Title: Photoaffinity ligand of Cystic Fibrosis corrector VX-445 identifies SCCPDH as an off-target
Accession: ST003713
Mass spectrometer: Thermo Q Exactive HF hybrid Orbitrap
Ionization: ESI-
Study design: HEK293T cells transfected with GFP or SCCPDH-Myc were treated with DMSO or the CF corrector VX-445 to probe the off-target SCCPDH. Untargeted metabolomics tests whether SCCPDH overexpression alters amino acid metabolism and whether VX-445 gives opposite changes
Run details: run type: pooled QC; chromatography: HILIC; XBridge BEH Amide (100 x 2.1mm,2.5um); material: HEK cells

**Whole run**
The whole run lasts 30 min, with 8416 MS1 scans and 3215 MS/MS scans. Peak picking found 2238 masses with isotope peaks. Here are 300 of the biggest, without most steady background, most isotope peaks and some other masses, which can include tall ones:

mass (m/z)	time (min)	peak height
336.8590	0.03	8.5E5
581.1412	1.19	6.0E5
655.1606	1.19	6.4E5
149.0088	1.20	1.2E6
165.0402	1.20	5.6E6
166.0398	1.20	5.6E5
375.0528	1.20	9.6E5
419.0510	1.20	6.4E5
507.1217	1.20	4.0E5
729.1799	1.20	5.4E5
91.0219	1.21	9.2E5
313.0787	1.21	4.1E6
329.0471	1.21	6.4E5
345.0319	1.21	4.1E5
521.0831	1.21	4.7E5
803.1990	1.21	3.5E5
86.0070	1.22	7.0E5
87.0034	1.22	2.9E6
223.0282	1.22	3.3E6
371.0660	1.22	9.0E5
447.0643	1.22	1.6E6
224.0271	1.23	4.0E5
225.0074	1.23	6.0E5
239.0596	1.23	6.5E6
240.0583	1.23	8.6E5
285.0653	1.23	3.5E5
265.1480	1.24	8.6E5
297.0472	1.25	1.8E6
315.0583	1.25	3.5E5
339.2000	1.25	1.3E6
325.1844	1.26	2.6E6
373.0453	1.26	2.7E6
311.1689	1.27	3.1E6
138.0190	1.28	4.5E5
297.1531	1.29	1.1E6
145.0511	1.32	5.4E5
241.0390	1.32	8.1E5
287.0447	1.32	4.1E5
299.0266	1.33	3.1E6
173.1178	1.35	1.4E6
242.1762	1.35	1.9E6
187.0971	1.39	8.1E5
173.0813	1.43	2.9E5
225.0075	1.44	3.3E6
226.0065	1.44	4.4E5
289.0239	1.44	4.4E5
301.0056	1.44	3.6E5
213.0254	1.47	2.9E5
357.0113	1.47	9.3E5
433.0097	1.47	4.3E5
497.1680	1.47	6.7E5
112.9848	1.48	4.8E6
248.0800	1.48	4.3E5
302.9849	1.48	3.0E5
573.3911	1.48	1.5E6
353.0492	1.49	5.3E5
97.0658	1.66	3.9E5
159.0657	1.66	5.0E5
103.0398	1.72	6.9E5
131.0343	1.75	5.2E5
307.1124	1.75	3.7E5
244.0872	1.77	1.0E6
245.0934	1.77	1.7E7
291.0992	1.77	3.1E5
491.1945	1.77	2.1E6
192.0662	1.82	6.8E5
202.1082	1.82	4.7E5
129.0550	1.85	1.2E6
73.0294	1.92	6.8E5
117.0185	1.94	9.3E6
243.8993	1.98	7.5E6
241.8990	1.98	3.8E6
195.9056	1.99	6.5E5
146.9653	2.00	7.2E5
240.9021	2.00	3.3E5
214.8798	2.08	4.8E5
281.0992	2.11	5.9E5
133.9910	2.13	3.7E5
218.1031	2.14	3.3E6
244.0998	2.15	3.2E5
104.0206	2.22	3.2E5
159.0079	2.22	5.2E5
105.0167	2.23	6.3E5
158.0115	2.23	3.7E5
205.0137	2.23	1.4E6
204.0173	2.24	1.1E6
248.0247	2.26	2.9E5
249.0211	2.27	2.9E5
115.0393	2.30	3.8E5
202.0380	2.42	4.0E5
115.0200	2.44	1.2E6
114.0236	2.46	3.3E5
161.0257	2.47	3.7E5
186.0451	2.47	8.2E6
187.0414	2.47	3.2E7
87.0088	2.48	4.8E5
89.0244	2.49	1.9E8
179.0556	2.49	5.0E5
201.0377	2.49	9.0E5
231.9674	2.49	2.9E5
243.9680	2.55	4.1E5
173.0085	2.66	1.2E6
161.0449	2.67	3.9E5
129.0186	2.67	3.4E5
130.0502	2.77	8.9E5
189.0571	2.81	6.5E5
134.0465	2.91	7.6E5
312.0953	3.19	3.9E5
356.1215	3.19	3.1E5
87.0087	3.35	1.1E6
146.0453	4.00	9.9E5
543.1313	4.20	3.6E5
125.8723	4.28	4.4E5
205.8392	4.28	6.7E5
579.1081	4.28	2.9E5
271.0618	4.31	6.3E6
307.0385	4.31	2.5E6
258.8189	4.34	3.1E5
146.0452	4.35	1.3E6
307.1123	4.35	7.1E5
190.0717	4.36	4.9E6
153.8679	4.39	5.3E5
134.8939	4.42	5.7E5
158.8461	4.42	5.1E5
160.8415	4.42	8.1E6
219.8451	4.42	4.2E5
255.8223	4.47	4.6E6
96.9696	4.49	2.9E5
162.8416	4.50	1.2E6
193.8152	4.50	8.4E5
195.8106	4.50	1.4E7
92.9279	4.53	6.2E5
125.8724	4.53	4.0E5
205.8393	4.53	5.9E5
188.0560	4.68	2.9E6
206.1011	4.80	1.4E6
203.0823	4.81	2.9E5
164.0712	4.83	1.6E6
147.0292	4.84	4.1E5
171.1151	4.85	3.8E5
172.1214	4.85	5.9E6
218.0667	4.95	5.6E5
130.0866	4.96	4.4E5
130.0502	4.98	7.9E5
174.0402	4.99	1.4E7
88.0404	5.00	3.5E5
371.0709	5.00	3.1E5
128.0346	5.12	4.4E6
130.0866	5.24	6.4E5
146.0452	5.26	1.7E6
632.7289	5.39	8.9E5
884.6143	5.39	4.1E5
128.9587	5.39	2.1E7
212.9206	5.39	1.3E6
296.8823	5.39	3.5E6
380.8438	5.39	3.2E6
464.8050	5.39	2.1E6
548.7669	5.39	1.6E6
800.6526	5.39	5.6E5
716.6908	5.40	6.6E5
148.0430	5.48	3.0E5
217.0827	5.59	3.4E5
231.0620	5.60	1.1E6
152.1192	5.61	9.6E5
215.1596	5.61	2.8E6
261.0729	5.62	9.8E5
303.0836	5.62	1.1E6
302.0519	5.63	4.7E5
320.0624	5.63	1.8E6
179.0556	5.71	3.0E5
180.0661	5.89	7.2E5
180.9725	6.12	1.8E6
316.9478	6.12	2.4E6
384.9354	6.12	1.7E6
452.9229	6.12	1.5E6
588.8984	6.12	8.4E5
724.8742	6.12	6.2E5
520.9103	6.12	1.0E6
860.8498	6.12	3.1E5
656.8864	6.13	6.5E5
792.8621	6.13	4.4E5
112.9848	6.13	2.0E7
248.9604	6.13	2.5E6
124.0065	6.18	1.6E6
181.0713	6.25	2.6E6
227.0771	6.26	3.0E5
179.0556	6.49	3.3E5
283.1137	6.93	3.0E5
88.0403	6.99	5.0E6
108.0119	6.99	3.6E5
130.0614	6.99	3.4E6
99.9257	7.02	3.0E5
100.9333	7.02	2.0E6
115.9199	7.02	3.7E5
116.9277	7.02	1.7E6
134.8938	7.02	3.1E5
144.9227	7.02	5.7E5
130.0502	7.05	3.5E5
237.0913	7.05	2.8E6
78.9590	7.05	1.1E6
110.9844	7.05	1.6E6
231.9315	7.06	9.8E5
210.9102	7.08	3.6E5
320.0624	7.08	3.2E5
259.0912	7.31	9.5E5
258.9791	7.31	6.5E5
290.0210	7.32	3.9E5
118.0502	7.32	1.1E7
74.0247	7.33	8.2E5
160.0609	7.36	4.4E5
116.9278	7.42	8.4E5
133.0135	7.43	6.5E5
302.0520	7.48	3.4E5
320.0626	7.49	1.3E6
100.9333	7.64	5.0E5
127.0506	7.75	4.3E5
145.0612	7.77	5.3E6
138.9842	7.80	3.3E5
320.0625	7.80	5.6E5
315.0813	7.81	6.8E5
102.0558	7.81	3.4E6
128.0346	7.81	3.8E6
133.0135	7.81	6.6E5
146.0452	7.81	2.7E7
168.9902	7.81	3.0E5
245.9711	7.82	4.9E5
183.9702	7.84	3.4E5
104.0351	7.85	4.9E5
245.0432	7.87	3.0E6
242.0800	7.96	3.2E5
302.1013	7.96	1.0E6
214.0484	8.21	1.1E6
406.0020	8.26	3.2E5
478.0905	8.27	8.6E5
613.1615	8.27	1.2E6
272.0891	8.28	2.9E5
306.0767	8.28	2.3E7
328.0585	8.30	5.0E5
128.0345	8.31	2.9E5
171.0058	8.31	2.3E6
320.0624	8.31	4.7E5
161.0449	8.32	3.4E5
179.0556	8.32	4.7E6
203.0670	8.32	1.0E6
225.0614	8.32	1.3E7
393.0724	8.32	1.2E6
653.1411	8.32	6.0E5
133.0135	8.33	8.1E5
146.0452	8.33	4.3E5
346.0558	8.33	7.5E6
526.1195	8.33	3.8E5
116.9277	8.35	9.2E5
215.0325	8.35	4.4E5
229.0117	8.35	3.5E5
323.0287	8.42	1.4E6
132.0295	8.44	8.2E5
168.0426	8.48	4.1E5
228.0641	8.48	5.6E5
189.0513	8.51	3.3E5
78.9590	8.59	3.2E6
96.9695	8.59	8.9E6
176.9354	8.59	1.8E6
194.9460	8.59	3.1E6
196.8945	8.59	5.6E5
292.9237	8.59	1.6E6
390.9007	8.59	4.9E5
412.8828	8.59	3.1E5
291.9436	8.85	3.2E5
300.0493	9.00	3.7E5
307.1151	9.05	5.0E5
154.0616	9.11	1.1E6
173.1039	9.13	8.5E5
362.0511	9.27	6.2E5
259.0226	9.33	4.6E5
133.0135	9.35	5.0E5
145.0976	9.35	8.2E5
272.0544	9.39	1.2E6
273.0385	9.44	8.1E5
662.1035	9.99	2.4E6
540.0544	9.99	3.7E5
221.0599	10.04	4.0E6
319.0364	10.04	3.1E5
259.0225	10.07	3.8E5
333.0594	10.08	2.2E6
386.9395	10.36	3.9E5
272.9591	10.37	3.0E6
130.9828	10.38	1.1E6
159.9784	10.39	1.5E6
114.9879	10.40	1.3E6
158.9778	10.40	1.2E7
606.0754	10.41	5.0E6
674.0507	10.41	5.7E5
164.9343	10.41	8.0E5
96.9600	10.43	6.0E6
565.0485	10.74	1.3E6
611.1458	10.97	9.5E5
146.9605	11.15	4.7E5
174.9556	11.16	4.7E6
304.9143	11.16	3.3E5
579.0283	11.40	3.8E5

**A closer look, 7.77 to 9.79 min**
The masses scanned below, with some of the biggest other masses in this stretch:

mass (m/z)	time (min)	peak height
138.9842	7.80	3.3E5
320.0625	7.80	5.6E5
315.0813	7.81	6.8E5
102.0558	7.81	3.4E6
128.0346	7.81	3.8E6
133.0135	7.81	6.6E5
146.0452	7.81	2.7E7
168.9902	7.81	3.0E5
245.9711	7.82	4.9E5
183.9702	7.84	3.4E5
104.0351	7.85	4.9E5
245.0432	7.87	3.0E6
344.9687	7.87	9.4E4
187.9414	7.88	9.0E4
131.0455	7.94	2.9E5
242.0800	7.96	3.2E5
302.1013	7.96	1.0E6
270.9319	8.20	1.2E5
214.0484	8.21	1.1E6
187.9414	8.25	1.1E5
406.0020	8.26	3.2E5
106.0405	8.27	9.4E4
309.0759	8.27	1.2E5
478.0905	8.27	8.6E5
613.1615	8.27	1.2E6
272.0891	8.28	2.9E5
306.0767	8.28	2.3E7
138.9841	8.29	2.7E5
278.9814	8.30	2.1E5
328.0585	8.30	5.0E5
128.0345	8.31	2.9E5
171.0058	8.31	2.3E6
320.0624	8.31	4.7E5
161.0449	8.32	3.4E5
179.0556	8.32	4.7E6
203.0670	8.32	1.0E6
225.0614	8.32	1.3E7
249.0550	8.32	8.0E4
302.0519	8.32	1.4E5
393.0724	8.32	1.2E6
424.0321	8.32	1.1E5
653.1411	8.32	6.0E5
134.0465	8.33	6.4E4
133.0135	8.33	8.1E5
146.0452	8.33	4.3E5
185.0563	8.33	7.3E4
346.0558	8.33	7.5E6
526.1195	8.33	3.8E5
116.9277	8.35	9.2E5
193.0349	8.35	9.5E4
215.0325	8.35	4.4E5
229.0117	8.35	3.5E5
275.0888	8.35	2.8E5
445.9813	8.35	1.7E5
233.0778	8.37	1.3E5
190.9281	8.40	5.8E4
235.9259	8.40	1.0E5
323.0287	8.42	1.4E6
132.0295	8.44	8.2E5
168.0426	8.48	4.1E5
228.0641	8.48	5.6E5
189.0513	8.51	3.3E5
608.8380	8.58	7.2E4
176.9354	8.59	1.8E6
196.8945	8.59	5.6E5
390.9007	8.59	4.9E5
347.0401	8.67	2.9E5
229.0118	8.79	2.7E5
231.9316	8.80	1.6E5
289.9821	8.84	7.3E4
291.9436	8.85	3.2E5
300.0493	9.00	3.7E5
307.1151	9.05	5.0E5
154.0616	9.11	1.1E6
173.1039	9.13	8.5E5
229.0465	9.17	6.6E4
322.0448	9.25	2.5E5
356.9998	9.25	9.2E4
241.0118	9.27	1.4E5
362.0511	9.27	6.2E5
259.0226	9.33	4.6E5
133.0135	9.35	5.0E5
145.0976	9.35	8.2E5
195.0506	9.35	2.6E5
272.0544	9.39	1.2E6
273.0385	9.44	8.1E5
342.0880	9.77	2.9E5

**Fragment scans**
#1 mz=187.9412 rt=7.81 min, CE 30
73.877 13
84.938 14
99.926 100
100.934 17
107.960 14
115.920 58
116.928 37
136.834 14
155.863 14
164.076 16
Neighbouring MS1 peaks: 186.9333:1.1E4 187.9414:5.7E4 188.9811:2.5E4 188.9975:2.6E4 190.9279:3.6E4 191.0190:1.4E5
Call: Reads as inorganic or metal-containing ion.

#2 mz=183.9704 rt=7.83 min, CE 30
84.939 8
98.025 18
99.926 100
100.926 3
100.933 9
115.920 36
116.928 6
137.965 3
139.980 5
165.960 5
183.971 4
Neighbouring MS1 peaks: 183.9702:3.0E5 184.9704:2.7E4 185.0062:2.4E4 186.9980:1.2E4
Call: Reads as inorganic or metal-containing ion.

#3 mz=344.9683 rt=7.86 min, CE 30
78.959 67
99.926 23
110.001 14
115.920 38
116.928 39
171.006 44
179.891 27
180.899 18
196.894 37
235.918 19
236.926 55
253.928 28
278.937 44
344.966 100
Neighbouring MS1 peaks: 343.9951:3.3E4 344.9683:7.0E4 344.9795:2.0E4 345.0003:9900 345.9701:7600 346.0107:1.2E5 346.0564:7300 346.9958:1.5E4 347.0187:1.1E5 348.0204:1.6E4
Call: Reads as inorganic or metal-containing ion.

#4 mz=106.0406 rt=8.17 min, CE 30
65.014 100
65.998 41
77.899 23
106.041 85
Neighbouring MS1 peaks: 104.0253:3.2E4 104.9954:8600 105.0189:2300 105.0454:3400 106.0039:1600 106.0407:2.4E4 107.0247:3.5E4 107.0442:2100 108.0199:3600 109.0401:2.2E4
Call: C5H4N3-; most likely C5H5N3 as [M-H]-. No structure assigned.
Peak assignments: 65.014: C3HN2- loss of C2H3N | 106.041: C5H4N3- (precursor)

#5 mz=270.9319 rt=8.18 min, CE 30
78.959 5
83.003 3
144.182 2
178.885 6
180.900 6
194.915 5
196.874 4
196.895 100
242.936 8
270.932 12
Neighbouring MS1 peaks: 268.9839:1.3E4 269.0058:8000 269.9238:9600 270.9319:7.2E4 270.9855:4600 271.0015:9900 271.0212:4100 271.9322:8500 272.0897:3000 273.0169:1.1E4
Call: Reads as inorganic or metal-containing ion.

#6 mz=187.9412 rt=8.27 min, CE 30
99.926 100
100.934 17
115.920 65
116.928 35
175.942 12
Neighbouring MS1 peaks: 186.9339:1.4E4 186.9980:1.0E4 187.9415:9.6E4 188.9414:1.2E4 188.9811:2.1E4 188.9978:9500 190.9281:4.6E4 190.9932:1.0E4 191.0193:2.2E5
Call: Reads as inorganic or metal-containing ion.

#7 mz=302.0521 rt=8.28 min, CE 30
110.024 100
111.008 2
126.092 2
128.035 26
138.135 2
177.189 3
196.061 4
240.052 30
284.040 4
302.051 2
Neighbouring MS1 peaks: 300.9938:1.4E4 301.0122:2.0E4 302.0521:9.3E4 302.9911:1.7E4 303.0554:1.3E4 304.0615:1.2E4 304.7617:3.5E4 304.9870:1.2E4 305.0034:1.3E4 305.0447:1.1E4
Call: C11H12NO9-; most likely C11H13NO9 as [M-H]-. No structure assigned. Likely class: Carboxylic acids and derivatives.
Chance of each structure for C11H13NO9 [M-H]-: O=C(O)CCC(C(=O)O)N1C(=O)CC(O)(CC(=O)O)C1=O, p=0.12 | O=C(O)C=C(CC(=O)NC(CCC(=O)O)C(=O)O)C(=O)O (in silico), p=0.11 | none of these, p=0.77
Peak assignments: 110.024: C5H4NO2- loss of C6H8O7 | 128.035: C5H6NO3- loss of C6H6O6 | 196.061: C9H10NO4- loss of C2H2O5 | 240.052: C10H10NO6- loss of CH2O3 | 284.040: C11H10NO8- loss of H2O | 302.051: C11H12NO9- (precursor)

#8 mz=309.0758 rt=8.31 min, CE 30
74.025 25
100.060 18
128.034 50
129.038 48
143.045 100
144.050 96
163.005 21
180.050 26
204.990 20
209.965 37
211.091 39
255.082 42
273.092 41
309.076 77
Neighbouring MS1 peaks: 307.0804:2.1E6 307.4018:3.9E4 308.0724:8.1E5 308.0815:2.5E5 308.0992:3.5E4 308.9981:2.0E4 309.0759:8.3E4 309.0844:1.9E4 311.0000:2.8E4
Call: [M+CH3COO]- of C8H14N2O5S, probably gamma-Glutamylcysteine, NC(CCC(=O)NC(CS)C(=O)O)C(=O)O. Likely class: Carboxylic acids and derivatives. Another ion of the same compound would help confirm this.
Peak assignments: 74.025: C2H4NO2- glycinate | 128.034: C5H6NO3- loss of C5H11NO4S | 129.038: C6H9OS- loss of C4H8N2O6 | 143.045: C5H7N2O3- loss of C5H10O4S | 144.050: C6H10NOS- loss of C4H7NO6 | 163.005: C5H7O4S- loss of C5H10N2O3 | 309.076: C10H17N2O7S- (precursor)

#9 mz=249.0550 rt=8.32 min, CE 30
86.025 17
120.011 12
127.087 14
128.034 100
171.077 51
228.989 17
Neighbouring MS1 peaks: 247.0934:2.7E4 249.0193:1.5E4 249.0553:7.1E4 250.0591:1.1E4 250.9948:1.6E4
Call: Putatively gamma-Glutamylcysteine (C8H14N2O5S, [M-H]-): NC(CCC(=O)NC(CS)C(=O)O)C(=O)O.
Peak assignments: 86.025: C3H4NO2- loss of C5H9NO3S | 120.011: C3H6NO2S- loss of C5H7NO3 | 127.087: C6H11N2O- loss of C2H2O4S | 128.034: C5H6NO3- loss of C3H7NO2S | 171.077: C7H11N2O3- loss of CH2O2S

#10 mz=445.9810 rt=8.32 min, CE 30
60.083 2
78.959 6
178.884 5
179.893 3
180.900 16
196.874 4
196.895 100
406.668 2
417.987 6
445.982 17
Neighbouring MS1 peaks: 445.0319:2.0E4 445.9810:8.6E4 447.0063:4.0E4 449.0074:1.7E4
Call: Reads as inorganic or metal-containing ion.

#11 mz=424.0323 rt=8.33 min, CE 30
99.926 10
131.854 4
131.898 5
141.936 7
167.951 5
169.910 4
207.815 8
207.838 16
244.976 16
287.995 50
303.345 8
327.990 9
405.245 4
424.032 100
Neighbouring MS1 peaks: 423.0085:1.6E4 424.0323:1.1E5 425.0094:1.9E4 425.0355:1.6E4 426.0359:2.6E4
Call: Reads as inorganic or metal-containing ion.

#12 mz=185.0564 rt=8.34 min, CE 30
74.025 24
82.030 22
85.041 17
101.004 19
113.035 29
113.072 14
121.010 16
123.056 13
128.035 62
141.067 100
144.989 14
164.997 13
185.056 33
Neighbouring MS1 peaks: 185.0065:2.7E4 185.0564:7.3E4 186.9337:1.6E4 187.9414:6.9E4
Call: Tentatively Pyroglutamylglycine, O=C(O)CNC(=O)C1CCC(O)=N1 or a related isomer (C7H10N2O4, [M-H]-). Likely class: Carboxylic acids and derivatives.
Chance of each structure for C7H10N2O4 [M-H]-: Pyroglutamylglycine, O=C(O)CNC(=O)C1CCC(O)=N1, p=0.31 | NCC(=O)N1C(=O)CCC1C(=O)O (in silico), p=0.07 | O=C(O)CCC1NC(=O)CNC1=O, p=0.06 | none of these, p=0.56
Peak assignments: 74.025: C2H4NO2- loss of C5H5NO2 | 82.030: C4H4NO- loss of C3H5NO3 | 85.041: C3H5N2O- loss of C4H4O3 | 113.035: C4H5N2O2- loss of C3H4O2 | 113.072: C5H9N2O- loss of C2O3 | 123.056: C6H7N2O- loss of CH2O3 | 128.035: C5H6NO3- loss of C2H3NO | 141.067: C6H9N2O2- loss of CO2 | 185.056: C7H9N2O4- (precursor)

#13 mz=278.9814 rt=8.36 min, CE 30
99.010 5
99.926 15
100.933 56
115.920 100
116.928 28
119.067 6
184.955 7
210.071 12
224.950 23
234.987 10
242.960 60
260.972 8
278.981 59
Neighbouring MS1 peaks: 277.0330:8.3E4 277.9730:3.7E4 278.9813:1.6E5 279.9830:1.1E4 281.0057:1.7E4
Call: Reads as inorganic or metal-containing ion.

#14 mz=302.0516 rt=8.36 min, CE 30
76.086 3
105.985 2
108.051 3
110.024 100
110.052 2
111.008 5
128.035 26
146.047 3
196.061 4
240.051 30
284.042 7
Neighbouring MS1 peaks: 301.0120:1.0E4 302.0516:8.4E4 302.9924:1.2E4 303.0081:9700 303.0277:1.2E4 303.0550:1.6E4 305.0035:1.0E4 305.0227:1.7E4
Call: C11H12NO9-; most likely C11H13NO9 as [M-H]-. No structure assigned. Likely class: Carboxylic acids and derivatives.
Chance of each structure for C11H13NO9 [M-H]-: O=C(O)CCC(C(=O)O)N1C(=O)CC(O)(CC(=O)O)C1=O, p=0.12 | O=C(O)C=C(CC(=O)NC(CCC(=O)O)C(=O)O)C(=O)O (in silico), p=0.11 | none of these, p=0.77
Peak assignments: 110.024: C5H4NO2- loss of C6H8O7 | 111.008: C5H3O3- loss of C6H9NO6 | 128.035: C5H6NO3- loss of C6H6O6 | 196.061: C9H10NO4- loss of C2H2O5 | 240.051: C10H10NO6- loss of CH2O3 | 284.042: C11H10NO8- loss of H2O

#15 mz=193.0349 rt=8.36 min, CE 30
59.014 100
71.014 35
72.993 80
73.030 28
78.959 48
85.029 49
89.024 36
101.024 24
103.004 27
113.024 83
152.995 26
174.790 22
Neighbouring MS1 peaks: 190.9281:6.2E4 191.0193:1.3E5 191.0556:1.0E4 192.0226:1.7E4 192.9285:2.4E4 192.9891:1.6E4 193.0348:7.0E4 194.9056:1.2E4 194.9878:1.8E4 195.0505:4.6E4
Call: Composition C6H9O7-; not identified further.
Peak assignments: 59.014: C2H3O2- loss of C4H6O5 | 71.014: C3H3O2- loss of C3H6O5 | 72.993: C2HO3- loss of C4H8O4 | 73.030: C3H5O2- loss of C3H4O5 | 85.029: C4H5O2- loss of C2H4O5 | 89.024: C3H5O3- loss of C3H4O4 | 101.024: C4H5O3- loss of C2H4O4 | 103.004: C3H3O4- loss of C3H6O3 | 113.024: C5H5O3- loss of CH4O4

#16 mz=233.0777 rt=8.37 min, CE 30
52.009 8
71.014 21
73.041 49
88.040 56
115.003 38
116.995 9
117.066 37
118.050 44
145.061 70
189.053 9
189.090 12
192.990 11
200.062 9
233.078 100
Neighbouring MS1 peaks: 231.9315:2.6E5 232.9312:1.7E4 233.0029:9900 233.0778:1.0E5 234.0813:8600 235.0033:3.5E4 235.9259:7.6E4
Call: Composition C8H13N2O6-; not identified further. Likely class: Carboxylic acids and derivatives.
Peak assignments: 71.014: C3H3O2- loss of C5H10N2O4 | 73.041: C2H5N2O- loss of C6H8O5 | 88.040: C3H6NO2- loss of C5H7NO4 | 115.003: C4H3O4- loss of C4H10N2O2 | 116.995: C2HN2O4- loss of C6H12O2 | 117.066: C4H9N2O2- loss of C4H4O4 | 118.050: C4H8NO3- loss of C4H5NO3 | 145.061: C5H9N2O3- loss of C3H4O3 | 189.053: C6H9N2O5- loss of C2H4O | 233.078: C8H13N2O6- (precursor)

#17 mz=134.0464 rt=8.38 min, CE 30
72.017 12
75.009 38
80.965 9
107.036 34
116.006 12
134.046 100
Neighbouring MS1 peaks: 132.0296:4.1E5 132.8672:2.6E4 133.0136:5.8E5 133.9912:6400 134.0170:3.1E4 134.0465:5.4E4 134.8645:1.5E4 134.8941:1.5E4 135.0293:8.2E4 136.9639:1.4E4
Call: Composition C5H4N5-; not identified further.

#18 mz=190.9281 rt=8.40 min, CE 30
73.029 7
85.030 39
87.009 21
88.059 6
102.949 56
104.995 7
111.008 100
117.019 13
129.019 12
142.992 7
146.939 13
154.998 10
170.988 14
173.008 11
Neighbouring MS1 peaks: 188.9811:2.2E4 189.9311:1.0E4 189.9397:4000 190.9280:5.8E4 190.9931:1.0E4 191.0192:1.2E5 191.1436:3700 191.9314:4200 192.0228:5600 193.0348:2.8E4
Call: No confident formula. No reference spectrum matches. The spectrum may be mixed.

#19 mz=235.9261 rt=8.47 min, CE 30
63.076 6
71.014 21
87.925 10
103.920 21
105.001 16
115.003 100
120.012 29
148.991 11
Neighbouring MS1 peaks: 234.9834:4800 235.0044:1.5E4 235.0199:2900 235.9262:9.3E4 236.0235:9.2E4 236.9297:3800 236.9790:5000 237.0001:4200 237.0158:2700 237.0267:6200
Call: No confident formula. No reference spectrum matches. The spectrum may be mixed.

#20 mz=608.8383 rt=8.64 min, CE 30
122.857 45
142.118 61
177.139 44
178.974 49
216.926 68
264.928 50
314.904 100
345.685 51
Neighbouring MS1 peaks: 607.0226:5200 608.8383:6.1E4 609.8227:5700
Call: Reads as inorganic or metal-containing ion.

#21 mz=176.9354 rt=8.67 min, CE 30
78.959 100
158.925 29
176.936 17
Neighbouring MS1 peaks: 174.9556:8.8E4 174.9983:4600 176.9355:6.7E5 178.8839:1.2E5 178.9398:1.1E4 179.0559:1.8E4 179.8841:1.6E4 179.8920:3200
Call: Reads as inorganic or metal-containing ion. This scan alone may not settle the call.

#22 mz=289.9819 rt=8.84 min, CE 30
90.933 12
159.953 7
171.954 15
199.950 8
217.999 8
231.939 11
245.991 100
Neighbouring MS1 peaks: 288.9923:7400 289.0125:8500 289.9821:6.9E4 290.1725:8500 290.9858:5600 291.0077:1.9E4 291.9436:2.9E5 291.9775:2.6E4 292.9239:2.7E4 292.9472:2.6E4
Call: Neutral losses: CO2 to 245.991. Tentative formulas, best first: C10H10BrFNO3-, score 0.25. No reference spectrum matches.

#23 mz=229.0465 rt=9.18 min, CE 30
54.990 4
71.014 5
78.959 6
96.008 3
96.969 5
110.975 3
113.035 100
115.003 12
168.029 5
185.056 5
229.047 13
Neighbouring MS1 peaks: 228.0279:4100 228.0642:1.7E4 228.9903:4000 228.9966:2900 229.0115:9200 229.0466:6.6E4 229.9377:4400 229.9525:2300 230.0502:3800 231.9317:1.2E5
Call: C8H9N2O6-; most likely C8H10N2O6 as [M-H]-. No structure assigned.
Chance of each structure for C8H10N2O6 [M-H]-: 2-(3-amino-2,5-dioxopyrrolidin-1-yl)butanedioic acid, NC1CC(=O)N(C(CC(=O)O)C(=O)O)C1=O, p=0.27 | NC(=O)C=CC(=O)NC(CC(=O)O)C(=O)O (in silico), p=0.06 | none of these, p=0.67
Peak assignments: 71.014: C3H3O2- loss of C5H6N2O4 | 113.035: C4H5N2O2- loss of C4H4O4 | 115.003: C4H3O4- loss of C4H6N2O2 | 168.029: C7H6NO4- loss of CH3NO2 | 185.056: C7H9N2O4- loss of CO2 | 229.047: C8H9N2O6- (precursor)

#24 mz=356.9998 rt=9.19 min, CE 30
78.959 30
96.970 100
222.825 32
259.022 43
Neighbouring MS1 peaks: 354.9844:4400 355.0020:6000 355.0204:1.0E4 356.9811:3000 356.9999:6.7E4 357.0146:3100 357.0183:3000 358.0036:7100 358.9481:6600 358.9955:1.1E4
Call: Composition C6H15O13P2-; not identified further.
Peak assignments: 78.959: O3P- | 96.970: H2O4P- | 259.022: C6H12O9P- loss of H3PO4

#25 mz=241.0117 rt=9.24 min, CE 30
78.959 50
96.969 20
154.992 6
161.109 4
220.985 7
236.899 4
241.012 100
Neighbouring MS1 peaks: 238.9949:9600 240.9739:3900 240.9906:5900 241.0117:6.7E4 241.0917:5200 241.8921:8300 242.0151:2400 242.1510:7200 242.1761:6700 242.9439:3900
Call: C6H10O8P-; most likely C6H11O8P as [M-H]-. No structure assigned.
Chance of each structure for C6H11O8P [M-H]-: Inositol cyclic phosphate, O=P1(O)OC2C(O)C(O)C(O)C(O)C2O1, p=0.31 | none of these, p=0.69
Peak assignments: 78.959: O3P- loss of C6H10O5 | 96.969: H2O4P- loss of C6H8O4 | 241.012: C6H10O8P- (precursor)

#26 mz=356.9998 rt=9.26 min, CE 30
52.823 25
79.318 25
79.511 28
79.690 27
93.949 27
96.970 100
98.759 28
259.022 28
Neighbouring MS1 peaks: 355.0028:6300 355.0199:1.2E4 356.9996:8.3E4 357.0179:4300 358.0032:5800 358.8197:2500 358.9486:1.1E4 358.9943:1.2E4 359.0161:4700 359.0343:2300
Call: Composition C6H15O13P2-; not identified further. This scan alone may not settle the call. Some main peaks are unassigned, so the spectrum may be mixed.

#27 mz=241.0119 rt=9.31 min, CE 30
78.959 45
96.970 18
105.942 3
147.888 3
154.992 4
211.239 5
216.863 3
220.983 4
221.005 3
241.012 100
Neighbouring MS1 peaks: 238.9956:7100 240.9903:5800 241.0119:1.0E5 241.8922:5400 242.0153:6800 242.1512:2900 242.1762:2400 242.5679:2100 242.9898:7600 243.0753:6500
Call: C6H10O8P-; most likely C6H11O8P as [M-H]-. No structure assigned.
Chance of each structure for C6H11O8P [M-H]-: Inositol cyclic phosphate, O=P1(O)OC2C(O)C(O)C(O)C(O)C2O1, p=0.31 | none of these, p=0.69
Peak assignments: 78.959: O3P- loss of C6H10O5 | 96.970: H2O4P- loss of C6H8O4 | 241.012: C6H10O8P- (precursor)

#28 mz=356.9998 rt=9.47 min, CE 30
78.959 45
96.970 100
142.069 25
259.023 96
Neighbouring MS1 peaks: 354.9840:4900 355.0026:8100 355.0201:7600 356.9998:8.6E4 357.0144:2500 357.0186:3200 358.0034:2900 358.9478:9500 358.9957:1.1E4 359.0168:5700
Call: Composition C6H15O13P2-; not identified further.
Peak assignments: 78.959: O3P- | 96.970: H2O4P- | 259.023: C6H12O9P- loss of H3PO4

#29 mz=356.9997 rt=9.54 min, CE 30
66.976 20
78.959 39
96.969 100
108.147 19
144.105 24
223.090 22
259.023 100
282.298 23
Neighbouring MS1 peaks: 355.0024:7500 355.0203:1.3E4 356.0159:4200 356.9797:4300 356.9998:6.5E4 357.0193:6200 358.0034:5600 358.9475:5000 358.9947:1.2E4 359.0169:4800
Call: C6H15O13P2-; most likely C6H16O13P2 as [M-H]-. No structure assigned.
Chance of each structure for C6H16O13P2 [M-H]-: O=P(O)(O)OCC(O)C(O)C(O)C(O)C(O)OP(=O)(O)O (in silico), p=0.14 | O=P(O)(O)OCC(O)C(O)C(O)C(O)(O)COP(=O)(O)O (in silico), p=0.03 | none of these, p=0.83
Peak assignments: 78.959: O3P- | 96.969: H2O4P- | 259.023: C6H12O9P- loss of H3PO4

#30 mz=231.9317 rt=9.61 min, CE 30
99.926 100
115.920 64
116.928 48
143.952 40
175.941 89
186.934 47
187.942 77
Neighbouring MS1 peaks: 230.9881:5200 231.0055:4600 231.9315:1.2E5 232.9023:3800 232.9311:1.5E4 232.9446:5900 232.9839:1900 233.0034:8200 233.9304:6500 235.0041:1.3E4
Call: Reads as inorganic or metal-containing ion.

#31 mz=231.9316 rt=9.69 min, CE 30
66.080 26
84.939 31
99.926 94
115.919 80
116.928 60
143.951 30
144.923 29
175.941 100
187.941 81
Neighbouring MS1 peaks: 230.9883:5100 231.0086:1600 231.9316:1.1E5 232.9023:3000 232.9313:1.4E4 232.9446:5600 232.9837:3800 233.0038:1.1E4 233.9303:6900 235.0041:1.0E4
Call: Reads as inorganic or metal-containing ion.

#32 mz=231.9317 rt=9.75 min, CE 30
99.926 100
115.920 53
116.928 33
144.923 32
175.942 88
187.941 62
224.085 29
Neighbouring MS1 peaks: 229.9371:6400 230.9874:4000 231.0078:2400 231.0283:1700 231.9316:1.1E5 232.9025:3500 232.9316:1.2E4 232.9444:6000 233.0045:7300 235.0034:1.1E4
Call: Reads as inorganic or metal-containing ion.

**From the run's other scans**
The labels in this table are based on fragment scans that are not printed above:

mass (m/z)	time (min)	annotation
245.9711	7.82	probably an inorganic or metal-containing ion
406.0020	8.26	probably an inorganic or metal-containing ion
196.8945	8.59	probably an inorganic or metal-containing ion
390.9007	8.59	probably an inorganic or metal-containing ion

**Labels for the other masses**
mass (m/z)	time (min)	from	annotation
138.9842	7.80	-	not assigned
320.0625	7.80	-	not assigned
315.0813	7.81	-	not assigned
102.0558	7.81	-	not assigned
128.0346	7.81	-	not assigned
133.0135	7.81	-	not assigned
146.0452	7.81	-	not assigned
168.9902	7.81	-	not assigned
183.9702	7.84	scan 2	probably an inorganic or metal-containing ion
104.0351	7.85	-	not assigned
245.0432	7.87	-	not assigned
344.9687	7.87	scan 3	probably an inorganic or metal-containing ion
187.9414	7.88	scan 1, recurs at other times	probably an inorganic or metal-containing ion (perhaps background, or a peak's tail)
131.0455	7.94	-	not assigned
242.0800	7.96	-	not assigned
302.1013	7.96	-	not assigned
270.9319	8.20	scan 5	probably an inorganic or metal-containing ion
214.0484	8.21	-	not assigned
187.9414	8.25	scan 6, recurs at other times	probably an inorganic or metal-containing ion (perhaps background, or a peak's tail)
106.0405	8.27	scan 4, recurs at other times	probably C5H5N3 [M-H]- (perhaps background, or a peak's tail)
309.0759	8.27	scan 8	likely gamma-Glutamylcysteine, C8H14N2O5S [M+CH3COO]-
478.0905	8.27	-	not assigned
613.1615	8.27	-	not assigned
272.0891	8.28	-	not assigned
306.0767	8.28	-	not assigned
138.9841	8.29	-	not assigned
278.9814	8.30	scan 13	probably an inorganic or metal-containing ion
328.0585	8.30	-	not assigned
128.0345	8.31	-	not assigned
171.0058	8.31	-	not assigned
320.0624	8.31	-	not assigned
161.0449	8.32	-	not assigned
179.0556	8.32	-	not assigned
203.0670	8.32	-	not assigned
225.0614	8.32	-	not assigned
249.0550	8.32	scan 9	putatively gamma-Glutamylcysteine, C8H14N2O5S [M-H]-
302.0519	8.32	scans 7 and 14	probably C11H13NO9 [M-H]-
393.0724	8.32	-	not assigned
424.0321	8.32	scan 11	probably an inorganic or metal-containing ion
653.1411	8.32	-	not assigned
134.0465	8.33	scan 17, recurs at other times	probably C5H4N5- (perhaps background, or a peak's tail)
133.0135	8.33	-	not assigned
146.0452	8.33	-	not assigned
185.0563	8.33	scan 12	tentatively Pyroglutamylglycine or an isomer, C7H10N2O4 [M-H]-
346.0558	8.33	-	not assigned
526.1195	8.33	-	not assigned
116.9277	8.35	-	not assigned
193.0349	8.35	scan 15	C6H9O7-
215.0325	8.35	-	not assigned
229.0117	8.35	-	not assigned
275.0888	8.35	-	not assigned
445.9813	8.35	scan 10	probably an inorganic or metal-containing ion
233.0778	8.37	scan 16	C8H13N2O6-
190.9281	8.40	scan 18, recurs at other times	not assigned (perhaps background, or a peak's tail)
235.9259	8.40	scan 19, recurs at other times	not assigned (perhaps background, or a peak's tail)
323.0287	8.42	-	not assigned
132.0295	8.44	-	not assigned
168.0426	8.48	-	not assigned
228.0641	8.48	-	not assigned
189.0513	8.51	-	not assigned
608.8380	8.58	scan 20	probably an inorganic or metal-containing ion
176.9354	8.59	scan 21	probably an inorganic or metal-containing ion
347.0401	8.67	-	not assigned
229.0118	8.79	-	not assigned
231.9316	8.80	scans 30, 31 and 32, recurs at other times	probably an inorganic or metal-containing ion (perhaps background, or a peak's tail)
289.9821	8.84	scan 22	not assigned
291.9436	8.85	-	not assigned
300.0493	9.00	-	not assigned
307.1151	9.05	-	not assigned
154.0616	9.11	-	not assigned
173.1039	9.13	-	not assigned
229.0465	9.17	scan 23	probably C8H10N2O6 [M-H]-
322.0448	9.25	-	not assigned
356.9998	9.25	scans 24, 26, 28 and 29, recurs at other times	probably C6H16O13P2 [M-H]- (perhaps background, or a peak's tail)
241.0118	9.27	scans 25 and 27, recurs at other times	probably C6H11O8P [M-H]- (perhaps background, or a peak's tail)
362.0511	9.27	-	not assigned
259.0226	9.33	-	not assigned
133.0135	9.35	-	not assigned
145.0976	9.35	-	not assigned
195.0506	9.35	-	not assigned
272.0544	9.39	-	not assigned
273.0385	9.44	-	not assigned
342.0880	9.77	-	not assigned